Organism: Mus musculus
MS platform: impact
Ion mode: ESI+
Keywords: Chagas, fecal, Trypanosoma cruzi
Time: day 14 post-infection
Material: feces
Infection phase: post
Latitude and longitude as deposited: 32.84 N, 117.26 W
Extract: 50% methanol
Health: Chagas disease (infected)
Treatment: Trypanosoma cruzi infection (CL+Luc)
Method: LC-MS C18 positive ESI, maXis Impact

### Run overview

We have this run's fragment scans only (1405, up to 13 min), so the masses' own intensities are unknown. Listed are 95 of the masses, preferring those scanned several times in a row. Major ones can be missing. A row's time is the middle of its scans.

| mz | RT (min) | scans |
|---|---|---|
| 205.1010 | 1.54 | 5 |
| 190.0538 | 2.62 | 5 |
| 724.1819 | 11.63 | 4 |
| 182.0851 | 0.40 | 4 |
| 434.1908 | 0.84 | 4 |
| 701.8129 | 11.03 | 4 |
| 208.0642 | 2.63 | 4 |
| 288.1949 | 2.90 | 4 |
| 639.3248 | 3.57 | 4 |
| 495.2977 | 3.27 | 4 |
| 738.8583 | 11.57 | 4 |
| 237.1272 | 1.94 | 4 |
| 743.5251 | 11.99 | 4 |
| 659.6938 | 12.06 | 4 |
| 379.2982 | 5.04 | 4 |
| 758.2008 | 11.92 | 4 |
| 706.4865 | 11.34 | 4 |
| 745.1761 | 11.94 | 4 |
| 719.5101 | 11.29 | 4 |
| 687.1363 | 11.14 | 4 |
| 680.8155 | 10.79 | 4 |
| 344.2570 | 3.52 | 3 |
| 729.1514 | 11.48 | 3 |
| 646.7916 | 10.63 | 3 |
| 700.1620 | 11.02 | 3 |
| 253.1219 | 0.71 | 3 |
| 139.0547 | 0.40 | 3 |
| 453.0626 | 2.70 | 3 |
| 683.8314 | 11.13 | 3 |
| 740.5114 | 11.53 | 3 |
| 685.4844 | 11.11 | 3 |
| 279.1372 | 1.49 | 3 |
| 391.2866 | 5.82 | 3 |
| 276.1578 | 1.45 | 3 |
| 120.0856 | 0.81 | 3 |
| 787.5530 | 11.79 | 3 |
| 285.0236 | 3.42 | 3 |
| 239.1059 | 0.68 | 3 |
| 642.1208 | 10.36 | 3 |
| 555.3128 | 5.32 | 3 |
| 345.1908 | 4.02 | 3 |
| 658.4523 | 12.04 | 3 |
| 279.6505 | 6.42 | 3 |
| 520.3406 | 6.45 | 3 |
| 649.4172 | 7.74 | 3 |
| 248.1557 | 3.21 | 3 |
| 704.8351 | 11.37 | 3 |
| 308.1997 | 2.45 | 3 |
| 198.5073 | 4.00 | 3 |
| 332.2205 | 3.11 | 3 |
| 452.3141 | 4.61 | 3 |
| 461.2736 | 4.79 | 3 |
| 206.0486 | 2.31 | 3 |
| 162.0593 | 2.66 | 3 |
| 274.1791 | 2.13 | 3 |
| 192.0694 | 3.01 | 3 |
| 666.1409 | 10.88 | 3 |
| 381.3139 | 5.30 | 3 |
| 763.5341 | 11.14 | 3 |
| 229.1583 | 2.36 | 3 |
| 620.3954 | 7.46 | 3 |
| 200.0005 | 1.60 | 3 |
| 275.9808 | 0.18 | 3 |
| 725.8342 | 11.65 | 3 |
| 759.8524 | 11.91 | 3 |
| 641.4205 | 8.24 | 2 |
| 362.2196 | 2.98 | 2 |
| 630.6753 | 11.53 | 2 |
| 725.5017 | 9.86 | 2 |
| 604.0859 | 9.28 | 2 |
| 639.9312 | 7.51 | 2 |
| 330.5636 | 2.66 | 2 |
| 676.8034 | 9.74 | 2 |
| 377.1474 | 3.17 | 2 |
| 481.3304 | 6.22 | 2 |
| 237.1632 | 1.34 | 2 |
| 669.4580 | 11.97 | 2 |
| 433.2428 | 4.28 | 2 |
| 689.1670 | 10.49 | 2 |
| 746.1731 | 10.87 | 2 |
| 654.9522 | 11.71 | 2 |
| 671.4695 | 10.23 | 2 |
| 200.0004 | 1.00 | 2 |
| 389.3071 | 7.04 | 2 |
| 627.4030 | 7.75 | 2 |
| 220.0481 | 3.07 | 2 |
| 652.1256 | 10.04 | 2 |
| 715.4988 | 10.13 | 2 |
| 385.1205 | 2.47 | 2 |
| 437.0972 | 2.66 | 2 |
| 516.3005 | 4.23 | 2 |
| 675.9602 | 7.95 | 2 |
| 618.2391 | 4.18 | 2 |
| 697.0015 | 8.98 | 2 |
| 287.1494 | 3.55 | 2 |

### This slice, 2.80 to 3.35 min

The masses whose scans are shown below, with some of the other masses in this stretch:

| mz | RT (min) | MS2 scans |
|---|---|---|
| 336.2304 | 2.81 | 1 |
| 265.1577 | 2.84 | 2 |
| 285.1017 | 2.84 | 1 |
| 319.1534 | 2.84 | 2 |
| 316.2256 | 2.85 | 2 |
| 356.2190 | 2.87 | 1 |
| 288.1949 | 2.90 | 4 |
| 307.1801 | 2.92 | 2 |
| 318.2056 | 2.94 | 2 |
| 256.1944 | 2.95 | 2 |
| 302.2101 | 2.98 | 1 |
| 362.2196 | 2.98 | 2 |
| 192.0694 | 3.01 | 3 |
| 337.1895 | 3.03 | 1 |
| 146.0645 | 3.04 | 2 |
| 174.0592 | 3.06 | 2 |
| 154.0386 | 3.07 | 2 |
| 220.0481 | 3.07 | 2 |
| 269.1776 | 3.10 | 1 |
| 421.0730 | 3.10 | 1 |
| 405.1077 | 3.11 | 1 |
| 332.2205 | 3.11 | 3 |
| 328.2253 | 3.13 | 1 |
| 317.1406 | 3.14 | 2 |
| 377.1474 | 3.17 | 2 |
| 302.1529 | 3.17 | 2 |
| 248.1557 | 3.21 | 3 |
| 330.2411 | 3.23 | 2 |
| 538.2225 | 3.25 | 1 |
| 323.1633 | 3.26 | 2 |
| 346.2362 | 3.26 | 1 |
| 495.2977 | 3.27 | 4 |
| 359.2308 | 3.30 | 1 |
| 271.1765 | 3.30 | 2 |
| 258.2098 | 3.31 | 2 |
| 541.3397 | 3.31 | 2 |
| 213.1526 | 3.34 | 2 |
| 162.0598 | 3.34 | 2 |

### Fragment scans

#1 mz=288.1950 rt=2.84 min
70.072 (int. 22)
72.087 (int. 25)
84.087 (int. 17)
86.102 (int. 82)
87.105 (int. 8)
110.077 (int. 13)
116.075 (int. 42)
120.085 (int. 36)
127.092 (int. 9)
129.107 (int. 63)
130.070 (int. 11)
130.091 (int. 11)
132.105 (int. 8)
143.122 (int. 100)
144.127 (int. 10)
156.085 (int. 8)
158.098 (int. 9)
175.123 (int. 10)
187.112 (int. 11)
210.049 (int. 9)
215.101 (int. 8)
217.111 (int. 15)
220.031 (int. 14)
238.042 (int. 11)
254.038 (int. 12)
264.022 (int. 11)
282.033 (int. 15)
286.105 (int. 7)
Tentative composition C13H26N3O4+. A better scan would help confirm this. Some main peaks are unassigned, so the spectrum may be mixed.

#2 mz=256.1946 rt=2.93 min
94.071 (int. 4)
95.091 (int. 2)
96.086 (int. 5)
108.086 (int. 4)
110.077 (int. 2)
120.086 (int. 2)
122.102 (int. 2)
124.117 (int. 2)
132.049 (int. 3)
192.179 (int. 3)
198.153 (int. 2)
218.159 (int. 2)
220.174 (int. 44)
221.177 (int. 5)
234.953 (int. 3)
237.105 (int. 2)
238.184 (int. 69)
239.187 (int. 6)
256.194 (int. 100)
Losses from the precursor: H2O to 238.184, 2 H2O to 220.174.

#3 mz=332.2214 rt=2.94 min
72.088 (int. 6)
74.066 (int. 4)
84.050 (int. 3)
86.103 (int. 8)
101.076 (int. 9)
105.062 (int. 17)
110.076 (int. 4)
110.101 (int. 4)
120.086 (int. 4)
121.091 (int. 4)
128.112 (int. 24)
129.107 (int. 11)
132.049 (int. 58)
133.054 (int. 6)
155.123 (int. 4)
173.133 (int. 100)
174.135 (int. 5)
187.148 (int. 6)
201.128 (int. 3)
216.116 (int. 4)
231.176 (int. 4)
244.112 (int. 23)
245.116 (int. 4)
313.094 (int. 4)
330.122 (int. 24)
Tentative composition C15H30N3O5+. The call may need more than this one scan. Some main peaks are unassigned, so the spectrum may be mixed.

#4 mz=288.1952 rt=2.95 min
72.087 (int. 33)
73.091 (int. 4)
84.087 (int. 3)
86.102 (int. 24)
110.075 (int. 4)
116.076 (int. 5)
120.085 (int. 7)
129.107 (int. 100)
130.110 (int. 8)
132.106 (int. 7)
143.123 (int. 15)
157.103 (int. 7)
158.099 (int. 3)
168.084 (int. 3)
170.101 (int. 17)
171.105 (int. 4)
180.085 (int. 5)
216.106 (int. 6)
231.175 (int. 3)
Ion C13H26N3O4+, likely [M+H]+ of C13H25N3O4; structure open. Some main peaks are unassigned, so the spectrum may be mixed.

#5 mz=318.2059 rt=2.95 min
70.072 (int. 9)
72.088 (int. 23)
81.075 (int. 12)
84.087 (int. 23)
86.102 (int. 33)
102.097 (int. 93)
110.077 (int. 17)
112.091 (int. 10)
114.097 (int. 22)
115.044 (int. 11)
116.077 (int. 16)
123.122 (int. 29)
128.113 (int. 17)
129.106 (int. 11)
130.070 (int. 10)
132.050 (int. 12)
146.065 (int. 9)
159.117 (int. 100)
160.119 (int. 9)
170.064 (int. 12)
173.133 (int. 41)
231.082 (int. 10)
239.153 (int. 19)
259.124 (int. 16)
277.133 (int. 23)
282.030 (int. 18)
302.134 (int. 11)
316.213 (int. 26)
Tentative composition C14H28N3O5+. A better scan would help confirm this. Some main peaks are unassigned, so the spectrum may be mixed.

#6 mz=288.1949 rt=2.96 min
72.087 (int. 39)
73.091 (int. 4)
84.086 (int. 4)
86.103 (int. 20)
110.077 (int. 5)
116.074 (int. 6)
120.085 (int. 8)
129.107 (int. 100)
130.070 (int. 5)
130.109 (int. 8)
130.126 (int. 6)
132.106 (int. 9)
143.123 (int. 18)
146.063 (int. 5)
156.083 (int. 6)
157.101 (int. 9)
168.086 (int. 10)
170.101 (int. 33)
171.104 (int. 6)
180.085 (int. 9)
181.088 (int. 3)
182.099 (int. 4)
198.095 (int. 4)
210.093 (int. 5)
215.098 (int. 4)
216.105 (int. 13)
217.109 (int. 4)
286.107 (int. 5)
Ion C13H26N3O4+, likely [M+H]+ of C13H25N3O4; structure open. Some main peaks are unassigned, so the spectrum may be mixed.

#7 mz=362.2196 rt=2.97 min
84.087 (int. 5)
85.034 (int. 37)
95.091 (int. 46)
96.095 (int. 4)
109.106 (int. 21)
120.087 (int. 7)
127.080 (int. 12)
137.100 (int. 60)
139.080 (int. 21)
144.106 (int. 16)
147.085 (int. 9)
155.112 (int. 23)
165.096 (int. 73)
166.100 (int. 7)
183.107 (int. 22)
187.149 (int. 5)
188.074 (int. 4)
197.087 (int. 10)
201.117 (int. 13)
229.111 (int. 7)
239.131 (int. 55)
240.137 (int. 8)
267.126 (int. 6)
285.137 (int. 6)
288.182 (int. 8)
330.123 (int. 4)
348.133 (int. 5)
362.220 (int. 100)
Tentative composition C17H32NO7+. Some main peaks are unassigned, so the spectrum may be mixed.

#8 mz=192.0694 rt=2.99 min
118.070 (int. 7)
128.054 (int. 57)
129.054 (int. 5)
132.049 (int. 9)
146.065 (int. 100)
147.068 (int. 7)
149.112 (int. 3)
Tentatively N-acetyl-dl-methionine, CSCCC(NC(C)=O)C(=O)O (C7H13NO3S, [M+H]+). Estimated probability 0.52. Class: Carboxylic acids and derivatives.
Ranked candidates for C7H13NO3S [M+H]+: N-acetyl-dl-methionine, CSCCC(NC(C)=O)C(=O)O (0.52); CC(=O)CNC(CCS)C(=O)O (0.05); none of these (0.43)
Peaks: 146.065 = C6H12NOS+ (CH2O2 lost); 132.049 = C5H10NOS+ (C2H4O2 lost); 129.054 = C6H9O3+ (CH5NS lost); 128.054 = C6H10NS+ (CH2O2 + H2O lost); 118.070 = C5H12NS+ (C2H2O3 lost)

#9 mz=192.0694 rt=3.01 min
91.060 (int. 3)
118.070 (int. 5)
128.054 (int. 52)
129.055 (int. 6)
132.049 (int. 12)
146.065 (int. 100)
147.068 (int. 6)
Tentatively N-acetyl-dl-methionine, CSCCC(NC(C)=O)C(=O)O (C7H13NO3S, [M+H]+). Estimated probability 0.52. Class: Carboxylic acids and derivatives.
Ranked candidates for C7H13NO3S [M+H]+: N-acetyl-dl-methionine, CSCCC(NC(C)=O)C(=O)O (0.52); CC(=O)CNC(CCS)C(=O)O (0.05); none of these (0.43)
Peaks: 146.065 = C6H12NOS+ (CH2O2 lost); 132.049 = C5H10NOS+ (C2H4O2 lost); 128.054 = C6H10NS+ (CH2O2 + H2O lost); 118.070 = C5H12NS+ (C2H2O3 lost)

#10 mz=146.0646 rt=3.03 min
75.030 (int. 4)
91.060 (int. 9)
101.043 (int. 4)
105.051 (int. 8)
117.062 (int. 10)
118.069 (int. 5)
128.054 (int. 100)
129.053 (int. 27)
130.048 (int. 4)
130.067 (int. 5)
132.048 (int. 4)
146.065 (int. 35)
Ion C6H12NOS+, likely [M+H]+ of C6H11NOS; structure open. A better scan would help confirm this. Estimated probability 0.80.
Peaks: 146.065 = C6H12NOS+ precursor; 132.048 = C5H10NOS+ (CH2 lost); 128.054 = C6H10NS+ (H2O lost); 118.069 = C5H12NS+ (CO lost); 101.043 = C5H9S+ (CH3NO lost)

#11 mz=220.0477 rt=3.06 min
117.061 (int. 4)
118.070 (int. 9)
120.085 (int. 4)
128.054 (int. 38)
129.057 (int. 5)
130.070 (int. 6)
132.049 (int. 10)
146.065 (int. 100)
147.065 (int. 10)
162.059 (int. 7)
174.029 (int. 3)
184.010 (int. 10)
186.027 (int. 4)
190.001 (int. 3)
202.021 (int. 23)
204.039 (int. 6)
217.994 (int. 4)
Formula candidates: C8H14NO2S2+ 0.49.

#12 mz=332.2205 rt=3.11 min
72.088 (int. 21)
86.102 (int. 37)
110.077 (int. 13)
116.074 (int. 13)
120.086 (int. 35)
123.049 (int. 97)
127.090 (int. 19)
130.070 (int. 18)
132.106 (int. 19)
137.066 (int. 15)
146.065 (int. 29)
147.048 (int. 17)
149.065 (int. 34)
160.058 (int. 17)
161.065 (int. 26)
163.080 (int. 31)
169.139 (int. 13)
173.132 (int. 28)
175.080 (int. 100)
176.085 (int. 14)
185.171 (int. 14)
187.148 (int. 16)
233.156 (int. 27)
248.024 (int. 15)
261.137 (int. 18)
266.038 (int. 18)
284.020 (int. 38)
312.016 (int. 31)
Tentative composition C15H30N3O5+. A better scan would help confirm this. Some main peaks are unassigned, so the spectrum may be mixed.

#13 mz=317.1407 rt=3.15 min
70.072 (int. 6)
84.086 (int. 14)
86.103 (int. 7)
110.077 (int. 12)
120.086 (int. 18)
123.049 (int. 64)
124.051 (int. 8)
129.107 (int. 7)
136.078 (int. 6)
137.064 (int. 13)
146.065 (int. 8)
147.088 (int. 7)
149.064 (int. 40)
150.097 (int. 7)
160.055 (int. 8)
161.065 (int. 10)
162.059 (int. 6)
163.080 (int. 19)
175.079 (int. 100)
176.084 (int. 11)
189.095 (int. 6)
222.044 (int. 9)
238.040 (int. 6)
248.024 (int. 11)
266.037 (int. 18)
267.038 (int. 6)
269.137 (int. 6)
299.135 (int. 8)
Tentative composition C18H21O5+. A better scan would help confirm this. Some main peaks are unassigned, so the spectrum may be mixed.

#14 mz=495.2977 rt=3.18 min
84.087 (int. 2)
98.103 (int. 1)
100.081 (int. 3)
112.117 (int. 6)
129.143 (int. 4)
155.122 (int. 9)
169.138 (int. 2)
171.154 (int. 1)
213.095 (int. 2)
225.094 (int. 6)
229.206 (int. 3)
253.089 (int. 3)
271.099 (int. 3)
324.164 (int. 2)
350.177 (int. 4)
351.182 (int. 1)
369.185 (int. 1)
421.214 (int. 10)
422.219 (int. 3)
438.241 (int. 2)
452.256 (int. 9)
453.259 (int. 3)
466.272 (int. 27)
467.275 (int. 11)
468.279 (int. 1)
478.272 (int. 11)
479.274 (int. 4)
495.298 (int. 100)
Ion C28H39N4O4+, likely [M+H]+ of C28H38N4O4; structure open. Estimated probability 0.77. Class: Macrolactams.
Ranked candidates for C28H38N4O4 [M+H]+: O=C1CC2NCCCNCCCCN(CCCN1)C(=O)CCc1ccc(O)c(c1)Oc1ccc2cc1 (in silico) (0.17); none of these (0.83)
Peaks: 495.298 = C28H39N4O4+ precursor; 478.272 = C28H36N3O4+ (NH3 lost); 466.272 = C27H36N3O4+ (CH3N lost); 452.256 = C26H34N3O4+ (C2H5N lost); 438.241 = C25H32N3O4+ (C3H7N lost); 421.214 = C25H29N2O4+ (C3H10N2 lost); 350.177 = C22H24NO3+; 324.164 = C20H22NO3+; 253.089 = C16H13O3+

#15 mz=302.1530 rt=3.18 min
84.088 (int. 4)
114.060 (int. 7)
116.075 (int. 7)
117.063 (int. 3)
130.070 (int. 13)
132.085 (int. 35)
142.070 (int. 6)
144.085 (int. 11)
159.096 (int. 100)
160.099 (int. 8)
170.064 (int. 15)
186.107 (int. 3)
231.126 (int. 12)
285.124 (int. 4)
Formula candidates: C13H24N3O3S+ 0.30.

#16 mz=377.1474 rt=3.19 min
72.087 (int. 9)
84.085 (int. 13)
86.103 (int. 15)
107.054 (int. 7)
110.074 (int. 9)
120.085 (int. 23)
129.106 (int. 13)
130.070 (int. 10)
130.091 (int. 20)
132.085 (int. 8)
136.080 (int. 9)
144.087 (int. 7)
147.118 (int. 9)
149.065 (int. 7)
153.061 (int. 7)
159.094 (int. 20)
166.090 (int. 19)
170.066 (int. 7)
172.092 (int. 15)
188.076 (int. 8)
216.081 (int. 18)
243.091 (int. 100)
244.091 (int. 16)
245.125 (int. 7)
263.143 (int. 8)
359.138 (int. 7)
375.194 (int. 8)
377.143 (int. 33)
Tentatively Riboflavin, Cc1cc2nc3c(=O)[nH]c(=O)nc-3n(CC(O)C(O)C(O)CO)c2cc1C (C17H20N4O6, [M+H]+).

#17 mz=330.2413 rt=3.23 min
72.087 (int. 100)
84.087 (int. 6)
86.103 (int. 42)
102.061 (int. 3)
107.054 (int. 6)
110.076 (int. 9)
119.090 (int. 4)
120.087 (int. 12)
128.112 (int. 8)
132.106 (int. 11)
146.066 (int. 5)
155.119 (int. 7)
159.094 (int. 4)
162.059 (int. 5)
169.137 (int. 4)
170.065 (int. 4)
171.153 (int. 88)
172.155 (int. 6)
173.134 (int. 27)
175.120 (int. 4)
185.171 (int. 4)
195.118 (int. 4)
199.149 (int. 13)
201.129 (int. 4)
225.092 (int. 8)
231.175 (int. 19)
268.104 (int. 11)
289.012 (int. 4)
Tentative composition C16H32N3O4+. Some main peaks are unassigned, so the spectrum may be mixed.

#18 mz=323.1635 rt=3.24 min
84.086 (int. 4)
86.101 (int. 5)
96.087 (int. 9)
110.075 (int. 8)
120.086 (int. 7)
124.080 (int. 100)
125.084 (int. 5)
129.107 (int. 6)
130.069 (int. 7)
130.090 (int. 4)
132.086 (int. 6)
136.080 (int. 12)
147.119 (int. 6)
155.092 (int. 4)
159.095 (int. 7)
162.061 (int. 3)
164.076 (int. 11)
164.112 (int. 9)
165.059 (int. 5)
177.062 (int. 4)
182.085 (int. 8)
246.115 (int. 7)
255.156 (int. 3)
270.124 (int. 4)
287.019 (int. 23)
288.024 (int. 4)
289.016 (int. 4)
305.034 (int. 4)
Tentative composition C16H23N2O5+. A better scan would help confirm this. Some main peaks are unassigned, so the spectrum may be mixed.

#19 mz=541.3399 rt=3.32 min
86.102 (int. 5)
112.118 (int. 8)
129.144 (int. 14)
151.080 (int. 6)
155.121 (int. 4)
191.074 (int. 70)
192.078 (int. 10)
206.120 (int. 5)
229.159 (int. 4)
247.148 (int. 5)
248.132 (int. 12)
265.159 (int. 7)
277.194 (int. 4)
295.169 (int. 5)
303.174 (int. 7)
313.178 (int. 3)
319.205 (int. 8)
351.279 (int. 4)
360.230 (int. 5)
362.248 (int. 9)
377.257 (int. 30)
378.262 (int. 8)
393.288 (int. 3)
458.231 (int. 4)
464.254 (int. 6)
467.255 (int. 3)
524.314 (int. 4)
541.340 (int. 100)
Ion C30H45N4O5+, likely [M+H]+ of C30H44N4O5; structure open. Estimated probability 0.85.
Peaks: 541.340 = C30H45N4O5+ precursor; 524.314 = C30H42N3O5+ (NH3 lost); 467.255 = C27H35N2O5+ (C3H10N2 lost); 464.254 = C27H34N3O4+; 393.288 = C21H37N4O3+; 377.257 = C20H33N4O3+; 360.230 = C20H30N3O3+; 351.279 = C19H35N4O2+; 319.205 = C18H27N2O3+; 313.178 = C15H25N2O5+; 277.194 = C16H25N2O2+; 248.132 = C17H16N2+•; 247.148 = C14H19N2O2+; 206.120 = C12H16NO2+; 191.074 = C14H9N+•

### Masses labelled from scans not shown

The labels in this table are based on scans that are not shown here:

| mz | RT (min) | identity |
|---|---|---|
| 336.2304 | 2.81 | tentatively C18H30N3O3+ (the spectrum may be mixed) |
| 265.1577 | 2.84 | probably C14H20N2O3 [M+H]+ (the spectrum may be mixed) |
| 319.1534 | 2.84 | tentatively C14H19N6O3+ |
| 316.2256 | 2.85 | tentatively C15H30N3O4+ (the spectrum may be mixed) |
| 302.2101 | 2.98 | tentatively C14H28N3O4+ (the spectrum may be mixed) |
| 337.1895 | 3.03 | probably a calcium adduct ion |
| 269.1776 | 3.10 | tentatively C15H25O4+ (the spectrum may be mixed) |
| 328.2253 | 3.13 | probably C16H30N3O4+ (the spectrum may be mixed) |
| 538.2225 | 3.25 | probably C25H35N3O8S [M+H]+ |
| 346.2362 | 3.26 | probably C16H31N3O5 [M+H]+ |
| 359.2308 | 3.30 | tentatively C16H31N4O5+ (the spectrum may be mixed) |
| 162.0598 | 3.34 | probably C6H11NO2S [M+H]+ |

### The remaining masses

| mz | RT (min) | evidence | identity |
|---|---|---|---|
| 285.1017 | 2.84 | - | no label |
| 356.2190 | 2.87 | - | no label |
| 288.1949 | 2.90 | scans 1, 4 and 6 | probably C13H25N3O4 [M+H]+ (the spectrum may be mixed) |
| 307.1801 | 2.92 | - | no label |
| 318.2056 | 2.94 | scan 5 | tentatively C14H28N3O5+ (the spectrum may be mixed) |
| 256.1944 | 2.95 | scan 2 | no label |
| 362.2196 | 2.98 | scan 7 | tentatively C17H32NO7+ (the spectrum may be mixed) |
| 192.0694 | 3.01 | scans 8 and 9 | tentatively N-acetyl-dl-methionine, C7H13NO3S [M+H]+ |
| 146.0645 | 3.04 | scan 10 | probably C6H11NOS [M+H]+ |
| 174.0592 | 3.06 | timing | probably [M+H-H2O]+ of the molecule that gives 192.0694 (tentatively N-acetyl-dl-methionine) |
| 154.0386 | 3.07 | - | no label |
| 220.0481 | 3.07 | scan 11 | no label |
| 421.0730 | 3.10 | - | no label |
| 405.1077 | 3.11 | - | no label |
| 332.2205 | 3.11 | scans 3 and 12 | tentatively C15H30N3O5+ (the spectrum may be mixed) |
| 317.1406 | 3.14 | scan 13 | tentatively C18H21O5+ (the spectrum may be mixed) |
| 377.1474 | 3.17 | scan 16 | tentatively Riboflavin, C17H20N4O6 [M+H]+ |
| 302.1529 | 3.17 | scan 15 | no label |
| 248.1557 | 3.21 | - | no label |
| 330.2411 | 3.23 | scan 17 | tentatively C16H32N3O4+ (the spectrum may be mixed) |
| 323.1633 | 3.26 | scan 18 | tentatively C16H23N2O5+ (the spectrum may be mixed) |
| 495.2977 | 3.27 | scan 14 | probably C28H38N4O4 [M+H]+ |
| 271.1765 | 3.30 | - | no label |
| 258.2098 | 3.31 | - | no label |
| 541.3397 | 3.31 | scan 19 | probably C30H44N4O5 [M+H]+ |
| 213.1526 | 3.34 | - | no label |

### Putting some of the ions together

- At 3.01 min, 2 masses probably come from one molecule, tentatively N-acetyl-dl-methionine (C7H13NO3S): 192.0694 [M+H]+ and 174.0592 [M+H-H2O]+.